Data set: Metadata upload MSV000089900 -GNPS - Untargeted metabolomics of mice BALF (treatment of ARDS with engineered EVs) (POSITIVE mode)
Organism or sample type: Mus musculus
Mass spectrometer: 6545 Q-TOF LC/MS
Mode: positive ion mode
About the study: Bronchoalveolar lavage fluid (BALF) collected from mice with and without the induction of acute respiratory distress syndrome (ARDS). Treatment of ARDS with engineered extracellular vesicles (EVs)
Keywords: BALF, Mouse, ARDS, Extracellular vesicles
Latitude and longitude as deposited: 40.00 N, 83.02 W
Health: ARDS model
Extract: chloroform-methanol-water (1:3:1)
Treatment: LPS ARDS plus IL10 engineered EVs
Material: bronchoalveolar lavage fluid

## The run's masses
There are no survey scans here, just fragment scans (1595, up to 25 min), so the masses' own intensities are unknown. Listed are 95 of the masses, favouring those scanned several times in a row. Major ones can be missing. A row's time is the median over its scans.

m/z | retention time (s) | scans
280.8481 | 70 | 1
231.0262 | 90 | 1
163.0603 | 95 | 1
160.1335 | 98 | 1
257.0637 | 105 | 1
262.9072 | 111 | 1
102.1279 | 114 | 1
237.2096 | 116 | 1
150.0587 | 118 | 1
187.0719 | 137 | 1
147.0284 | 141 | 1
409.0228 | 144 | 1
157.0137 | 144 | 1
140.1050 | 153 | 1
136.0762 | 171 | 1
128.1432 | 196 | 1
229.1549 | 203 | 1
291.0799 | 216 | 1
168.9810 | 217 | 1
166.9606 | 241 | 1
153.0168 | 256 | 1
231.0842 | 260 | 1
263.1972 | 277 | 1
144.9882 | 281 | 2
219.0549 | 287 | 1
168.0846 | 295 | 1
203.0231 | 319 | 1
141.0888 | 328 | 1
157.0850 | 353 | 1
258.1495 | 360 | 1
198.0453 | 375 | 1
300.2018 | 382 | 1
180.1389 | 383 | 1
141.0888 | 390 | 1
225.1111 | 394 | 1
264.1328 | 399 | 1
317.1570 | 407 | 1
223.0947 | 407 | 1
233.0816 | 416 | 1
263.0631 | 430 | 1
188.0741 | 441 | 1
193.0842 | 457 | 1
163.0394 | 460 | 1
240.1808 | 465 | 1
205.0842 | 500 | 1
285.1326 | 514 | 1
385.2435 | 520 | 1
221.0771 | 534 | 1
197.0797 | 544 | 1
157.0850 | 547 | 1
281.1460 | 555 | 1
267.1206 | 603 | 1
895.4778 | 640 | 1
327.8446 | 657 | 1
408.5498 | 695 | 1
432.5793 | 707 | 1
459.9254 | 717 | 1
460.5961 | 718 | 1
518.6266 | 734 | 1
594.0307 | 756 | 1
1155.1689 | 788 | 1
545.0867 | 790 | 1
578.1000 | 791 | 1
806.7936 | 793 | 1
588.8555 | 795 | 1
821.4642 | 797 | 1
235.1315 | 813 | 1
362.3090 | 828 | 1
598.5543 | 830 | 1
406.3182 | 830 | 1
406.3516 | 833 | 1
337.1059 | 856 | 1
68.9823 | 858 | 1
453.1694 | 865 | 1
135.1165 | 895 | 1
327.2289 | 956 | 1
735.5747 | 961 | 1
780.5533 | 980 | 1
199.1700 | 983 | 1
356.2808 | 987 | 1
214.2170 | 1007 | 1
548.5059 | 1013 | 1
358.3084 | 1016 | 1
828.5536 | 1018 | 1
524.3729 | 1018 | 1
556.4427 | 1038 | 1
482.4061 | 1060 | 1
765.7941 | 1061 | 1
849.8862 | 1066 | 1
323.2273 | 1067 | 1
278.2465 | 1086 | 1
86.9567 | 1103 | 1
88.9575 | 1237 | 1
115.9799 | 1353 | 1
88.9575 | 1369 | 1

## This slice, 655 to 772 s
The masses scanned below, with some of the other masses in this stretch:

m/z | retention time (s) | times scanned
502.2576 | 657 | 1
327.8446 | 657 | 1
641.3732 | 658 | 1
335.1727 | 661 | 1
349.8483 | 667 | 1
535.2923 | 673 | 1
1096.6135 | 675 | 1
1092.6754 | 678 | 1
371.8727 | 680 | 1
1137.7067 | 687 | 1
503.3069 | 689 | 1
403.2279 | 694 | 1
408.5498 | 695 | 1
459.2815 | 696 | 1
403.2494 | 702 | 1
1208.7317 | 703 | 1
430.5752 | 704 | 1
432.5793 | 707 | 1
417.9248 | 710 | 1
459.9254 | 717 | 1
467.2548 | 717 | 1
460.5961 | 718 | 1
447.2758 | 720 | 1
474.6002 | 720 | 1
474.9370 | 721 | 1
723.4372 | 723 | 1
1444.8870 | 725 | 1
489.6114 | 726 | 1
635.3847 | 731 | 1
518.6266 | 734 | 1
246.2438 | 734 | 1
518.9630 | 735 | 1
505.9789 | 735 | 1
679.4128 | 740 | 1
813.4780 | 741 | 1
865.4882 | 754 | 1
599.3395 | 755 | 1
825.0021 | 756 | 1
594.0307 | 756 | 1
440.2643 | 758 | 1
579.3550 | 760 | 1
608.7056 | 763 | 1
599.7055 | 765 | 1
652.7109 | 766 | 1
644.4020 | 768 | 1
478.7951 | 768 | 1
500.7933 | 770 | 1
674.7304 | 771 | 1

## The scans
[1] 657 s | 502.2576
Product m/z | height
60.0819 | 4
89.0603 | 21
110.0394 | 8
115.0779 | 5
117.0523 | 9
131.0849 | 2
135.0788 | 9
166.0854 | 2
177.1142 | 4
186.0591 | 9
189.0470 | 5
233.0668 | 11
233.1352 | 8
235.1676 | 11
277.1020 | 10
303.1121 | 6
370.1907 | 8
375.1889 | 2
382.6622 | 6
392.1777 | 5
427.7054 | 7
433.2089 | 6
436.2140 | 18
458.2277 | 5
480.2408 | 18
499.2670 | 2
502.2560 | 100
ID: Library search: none. Formula: undetermined.

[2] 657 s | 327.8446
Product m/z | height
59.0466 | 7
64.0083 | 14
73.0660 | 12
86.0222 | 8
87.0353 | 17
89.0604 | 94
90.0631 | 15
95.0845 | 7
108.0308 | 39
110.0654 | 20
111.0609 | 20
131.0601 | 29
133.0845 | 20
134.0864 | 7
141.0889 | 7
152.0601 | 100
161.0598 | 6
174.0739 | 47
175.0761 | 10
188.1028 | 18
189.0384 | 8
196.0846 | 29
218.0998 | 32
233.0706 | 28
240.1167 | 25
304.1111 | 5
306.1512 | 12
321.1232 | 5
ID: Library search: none. Formula: undetermined.

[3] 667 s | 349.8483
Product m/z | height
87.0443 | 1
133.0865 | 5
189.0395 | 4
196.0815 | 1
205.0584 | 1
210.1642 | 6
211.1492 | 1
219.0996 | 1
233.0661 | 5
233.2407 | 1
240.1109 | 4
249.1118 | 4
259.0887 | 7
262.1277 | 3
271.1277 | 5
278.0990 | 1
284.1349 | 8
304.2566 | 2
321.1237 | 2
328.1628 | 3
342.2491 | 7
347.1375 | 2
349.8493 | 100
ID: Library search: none. Formula: undetermined.

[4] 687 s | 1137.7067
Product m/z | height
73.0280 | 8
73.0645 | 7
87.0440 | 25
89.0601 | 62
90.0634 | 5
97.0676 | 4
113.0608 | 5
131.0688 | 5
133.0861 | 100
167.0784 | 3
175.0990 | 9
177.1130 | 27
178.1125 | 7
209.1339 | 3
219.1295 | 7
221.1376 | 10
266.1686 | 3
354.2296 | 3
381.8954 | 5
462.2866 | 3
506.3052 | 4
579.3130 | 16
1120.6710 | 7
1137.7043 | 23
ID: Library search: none. Formula: undetermined.

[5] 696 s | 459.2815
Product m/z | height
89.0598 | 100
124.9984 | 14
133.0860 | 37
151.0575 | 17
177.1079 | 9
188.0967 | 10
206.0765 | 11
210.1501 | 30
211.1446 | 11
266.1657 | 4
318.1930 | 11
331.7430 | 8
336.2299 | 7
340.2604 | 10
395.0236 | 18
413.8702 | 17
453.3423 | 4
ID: Ion formula C20H43O11+; adduct and structure open. A better scan would help confirm this.

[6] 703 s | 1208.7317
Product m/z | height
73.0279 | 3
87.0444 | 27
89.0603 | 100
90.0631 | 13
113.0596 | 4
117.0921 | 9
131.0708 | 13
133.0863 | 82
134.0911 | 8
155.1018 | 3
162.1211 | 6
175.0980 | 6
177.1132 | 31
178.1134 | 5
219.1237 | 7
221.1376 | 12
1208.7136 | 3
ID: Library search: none. Formula: undetermined.

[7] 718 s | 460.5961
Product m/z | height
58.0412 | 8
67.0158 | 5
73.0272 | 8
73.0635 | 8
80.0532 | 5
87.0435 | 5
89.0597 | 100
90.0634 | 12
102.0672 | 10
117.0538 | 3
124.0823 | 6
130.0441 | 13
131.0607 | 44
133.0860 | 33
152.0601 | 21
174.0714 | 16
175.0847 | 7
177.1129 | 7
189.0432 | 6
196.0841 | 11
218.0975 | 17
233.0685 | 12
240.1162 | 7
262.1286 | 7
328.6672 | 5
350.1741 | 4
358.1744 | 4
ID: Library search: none. Formula: undetermined.

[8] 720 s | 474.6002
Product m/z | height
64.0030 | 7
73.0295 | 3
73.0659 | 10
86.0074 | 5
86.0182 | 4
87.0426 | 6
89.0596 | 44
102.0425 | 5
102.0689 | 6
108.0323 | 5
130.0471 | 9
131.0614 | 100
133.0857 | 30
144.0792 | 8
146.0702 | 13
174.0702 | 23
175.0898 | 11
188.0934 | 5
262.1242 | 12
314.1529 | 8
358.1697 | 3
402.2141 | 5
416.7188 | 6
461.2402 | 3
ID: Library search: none. Formula: undetermined.

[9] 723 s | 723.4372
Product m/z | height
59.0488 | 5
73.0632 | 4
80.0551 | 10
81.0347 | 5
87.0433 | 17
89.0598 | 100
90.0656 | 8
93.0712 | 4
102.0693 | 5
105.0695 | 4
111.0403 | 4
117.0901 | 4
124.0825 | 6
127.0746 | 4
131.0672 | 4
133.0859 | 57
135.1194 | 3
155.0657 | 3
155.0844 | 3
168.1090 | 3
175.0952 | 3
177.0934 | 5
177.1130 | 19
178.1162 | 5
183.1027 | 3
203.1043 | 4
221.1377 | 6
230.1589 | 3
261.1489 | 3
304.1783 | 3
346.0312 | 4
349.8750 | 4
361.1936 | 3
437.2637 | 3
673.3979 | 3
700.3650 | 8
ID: [M+H]+ of C32H66O17, probably HO-PEG16-OH, OCCOCCOCCOCCOCCOCCOCCOCCOCCOCCOCCOCCOCCOCCOCCOCCO.
Peaks: 221.1377 C10H21O5+; 177.1130 C8H17O4+; 133.0859 C6H13O3+; 89.0598 C4H9O2+; 87.0433 C4H7O2+; 59.0488 C3H7O+
Structure candidates for C32H66O17 [M+H]+, most likely first: HO-PEG16-OH, OCCOCCOCCOCCOCCOCCOCCOCCOCCOCCOCCOCCOCCOCCOCCOCCO, p=0.89; something else, p=0.11

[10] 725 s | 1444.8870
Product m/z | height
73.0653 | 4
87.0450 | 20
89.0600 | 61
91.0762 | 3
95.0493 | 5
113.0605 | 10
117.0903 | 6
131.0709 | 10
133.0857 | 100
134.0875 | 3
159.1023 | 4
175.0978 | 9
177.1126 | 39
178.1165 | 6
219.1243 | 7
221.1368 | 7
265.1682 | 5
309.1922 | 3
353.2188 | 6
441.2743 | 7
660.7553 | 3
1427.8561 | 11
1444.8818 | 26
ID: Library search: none. Formula: undetermined. Mass differences fit NH3 to 1427.8561.

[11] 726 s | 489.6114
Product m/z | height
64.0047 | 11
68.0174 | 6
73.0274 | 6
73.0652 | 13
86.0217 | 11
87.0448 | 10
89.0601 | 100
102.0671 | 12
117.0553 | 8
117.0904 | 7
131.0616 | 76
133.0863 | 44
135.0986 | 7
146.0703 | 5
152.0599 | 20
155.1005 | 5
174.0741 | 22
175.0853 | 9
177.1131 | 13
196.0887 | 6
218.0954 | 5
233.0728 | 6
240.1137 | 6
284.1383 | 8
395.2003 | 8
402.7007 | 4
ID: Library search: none. Formula: undetermined.

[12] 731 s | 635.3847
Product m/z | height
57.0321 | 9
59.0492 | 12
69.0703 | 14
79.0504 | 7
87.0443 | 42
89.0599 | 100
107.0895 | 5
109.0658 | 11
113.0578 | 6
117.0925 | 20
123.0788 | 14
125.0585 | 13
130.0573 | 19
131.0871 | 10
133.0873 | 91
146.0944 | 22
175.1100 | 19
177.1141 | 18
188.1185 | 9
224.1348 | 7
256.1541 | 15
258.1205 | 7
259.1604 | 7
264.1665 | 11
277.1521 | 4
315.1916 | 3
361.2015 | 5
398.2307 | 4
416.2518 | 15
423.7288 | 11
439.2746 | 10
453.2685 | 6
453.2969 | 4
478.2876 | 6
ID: Best ion formula, uncertain: C28H59O15+. A better scan would help confirm this.

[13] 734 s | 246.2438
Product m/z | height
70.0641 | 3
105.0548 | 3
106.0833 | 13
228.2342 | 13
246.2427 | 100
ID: Ion formula C14H32NO2+; adduct and structure open. A better scan would help confirm this.

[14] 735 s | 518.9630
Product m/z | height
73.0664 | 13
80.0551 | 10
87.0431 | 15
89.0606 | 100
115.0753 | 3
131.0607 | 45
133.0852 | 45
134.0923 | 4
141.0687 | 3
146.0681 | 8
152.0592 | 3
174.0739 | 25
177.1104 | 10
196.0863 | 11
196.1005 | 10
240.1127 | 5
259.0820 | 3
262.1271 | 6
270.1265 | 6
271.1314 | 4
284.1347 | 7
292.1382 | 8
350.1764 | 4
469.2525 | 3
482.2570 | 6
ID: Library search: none. Formula: undetermined.

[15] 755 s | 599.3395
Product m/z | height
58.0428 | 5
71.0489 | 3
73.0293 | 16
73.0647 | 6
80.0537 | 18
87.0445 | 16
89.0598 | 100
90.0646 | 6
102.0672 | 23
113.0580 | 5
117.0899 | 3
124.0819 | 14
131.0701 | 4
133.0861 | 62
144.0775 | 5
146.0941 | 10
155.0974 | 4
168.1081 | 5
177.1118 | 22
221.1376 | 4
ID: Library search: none. Formula: undetermined.

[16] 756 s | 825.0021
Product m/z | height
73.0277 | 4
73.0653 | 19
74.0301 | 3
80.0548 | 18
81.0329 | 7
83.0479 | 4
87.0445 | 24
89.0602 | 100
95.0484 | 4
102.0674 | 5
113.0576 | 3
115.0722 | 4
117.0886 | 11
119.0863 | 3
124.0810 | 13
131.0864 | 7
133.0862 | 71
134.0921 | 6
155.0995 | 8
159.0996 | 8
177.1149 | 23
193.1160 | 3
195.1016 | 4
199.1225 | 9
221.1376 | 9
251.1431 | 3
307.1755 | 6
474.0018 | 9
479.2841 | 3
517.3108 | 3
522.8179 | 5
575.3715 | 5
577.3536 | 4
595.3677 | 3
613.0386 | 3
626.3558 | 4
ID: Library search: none. Formula: undetermined.

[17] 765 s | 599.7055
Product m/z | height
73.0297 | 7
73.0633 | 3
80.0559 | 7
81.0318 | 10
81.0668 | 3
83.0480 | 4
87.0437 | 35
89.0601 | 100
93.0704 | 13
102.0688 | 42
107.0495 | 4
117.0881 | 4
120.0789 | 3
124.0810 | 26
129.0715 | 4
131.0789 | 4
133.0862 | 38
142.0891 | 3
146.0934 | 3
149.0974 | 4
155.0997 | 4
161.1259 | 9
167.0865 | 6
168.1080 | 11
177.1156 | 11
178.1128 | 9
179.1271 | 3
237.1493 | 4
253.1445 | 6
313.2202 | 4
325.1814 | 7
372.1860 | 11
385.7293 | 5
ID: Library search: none. Formula: undetermined.

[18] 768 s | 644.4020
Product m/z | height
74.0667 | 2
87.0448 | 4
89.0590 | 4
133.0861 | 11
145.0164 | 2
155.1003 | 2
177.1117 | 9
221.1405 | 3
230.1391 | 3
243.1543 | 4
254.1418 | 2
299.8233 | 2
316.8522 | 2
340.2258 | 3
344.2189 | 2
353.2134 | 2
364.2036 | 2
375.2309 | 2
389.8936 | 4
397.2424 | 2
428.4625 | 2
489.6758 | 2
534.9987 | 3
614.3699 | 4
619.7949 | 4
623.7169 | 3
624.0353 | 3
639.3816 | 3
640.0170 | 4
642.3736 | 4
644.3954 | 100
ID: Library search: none. Tentative formulas, best first: C33H58NO11+ 0.18.

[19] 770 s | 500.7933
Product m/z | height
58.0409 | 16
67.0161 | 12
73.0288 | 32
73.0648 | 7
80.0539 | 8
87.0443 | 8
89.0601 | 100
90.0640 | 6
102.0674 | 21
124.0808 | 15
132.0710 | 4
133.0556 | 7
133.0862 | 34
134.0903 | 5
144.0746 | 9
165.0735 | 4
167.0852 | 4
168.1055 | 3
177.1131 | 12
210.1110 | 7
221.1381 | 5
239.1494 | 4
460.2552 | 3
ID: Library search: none. Formula: undetermined.

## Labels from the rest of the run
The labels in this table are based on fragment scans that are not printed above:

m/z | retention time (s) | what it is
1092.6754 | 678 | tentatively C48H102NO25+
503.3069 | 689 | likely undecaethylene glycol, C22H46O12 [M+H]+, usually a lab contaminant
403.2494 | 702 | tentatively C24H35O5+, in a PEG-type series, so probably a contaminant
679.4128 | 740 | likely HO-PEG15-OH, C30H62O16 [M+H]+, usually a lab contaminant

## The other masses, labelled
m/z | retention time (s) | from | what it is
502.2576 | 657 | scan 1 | unassigned
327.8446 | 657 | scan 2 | unassigned
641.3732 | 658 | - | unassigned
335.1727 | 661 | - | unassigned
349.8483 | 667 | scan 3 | unassigned
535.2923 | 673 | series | likely an ethoxylated polymer, one of a series 44.026 Da apart in neutral mass
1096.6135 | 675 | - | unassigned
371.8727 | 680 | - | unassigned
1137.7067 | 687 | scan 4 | unassigned
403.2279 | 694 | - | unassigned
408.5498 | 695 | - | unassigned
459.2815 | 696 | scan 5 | probably C20H43O11+, in a PEG-type series, so probably a contaminant
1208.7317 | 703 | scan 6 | unassigned
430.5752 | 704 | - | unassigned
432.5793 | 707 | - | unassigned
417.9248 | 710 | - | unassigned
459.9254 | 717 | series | likely an ethoxylated polymer, one of a series 44.026 Da apart in neutral mass
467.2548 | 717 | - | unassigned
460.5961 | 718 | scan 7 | unassigned
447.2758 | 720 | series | likely an ethoxylated polymer, one of a series 44.026 Da apart in neutral mass
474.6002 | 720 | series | likely an ethoxylated polymer, one of a series 44.026 Da apart in neutral mass
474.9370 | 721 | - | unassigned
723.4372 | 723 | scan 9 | likely HO-PEG16-OH, C32H66O17 [M+H]+, usually a lab contaminant
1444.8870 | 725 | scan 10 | unassigned
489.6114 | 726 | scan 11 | unassigned
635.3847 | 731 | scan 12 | tentatively C28H59O15+, in a PEG-type series, so probably a contaminant
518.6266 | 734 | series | likely an ethoxylated polymer, one of a series 44.026 Da apart in neutral mass
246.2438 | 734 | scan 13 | probably C14H32NO2+
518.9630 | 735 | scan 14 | unassigned
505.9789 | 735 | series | likely an ethoxylated polymer, one of a series 44.026 Da apart in neutral mass
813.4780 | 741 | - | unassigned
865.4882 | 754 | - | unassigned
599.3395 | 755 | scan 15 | unassigned
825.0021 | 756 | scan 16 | unassigned
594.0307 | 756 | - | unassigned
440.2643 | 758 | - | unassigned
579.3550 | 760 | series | likely an ethoxylated polymer, one of a series 44.026 Da apart in neutral mass
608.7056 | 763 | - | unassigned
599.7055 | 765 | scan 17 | unassigned
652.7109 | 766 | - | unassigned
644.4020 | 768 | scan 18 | unassigned
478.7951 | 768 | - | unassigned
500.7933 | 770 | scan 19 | unassigned
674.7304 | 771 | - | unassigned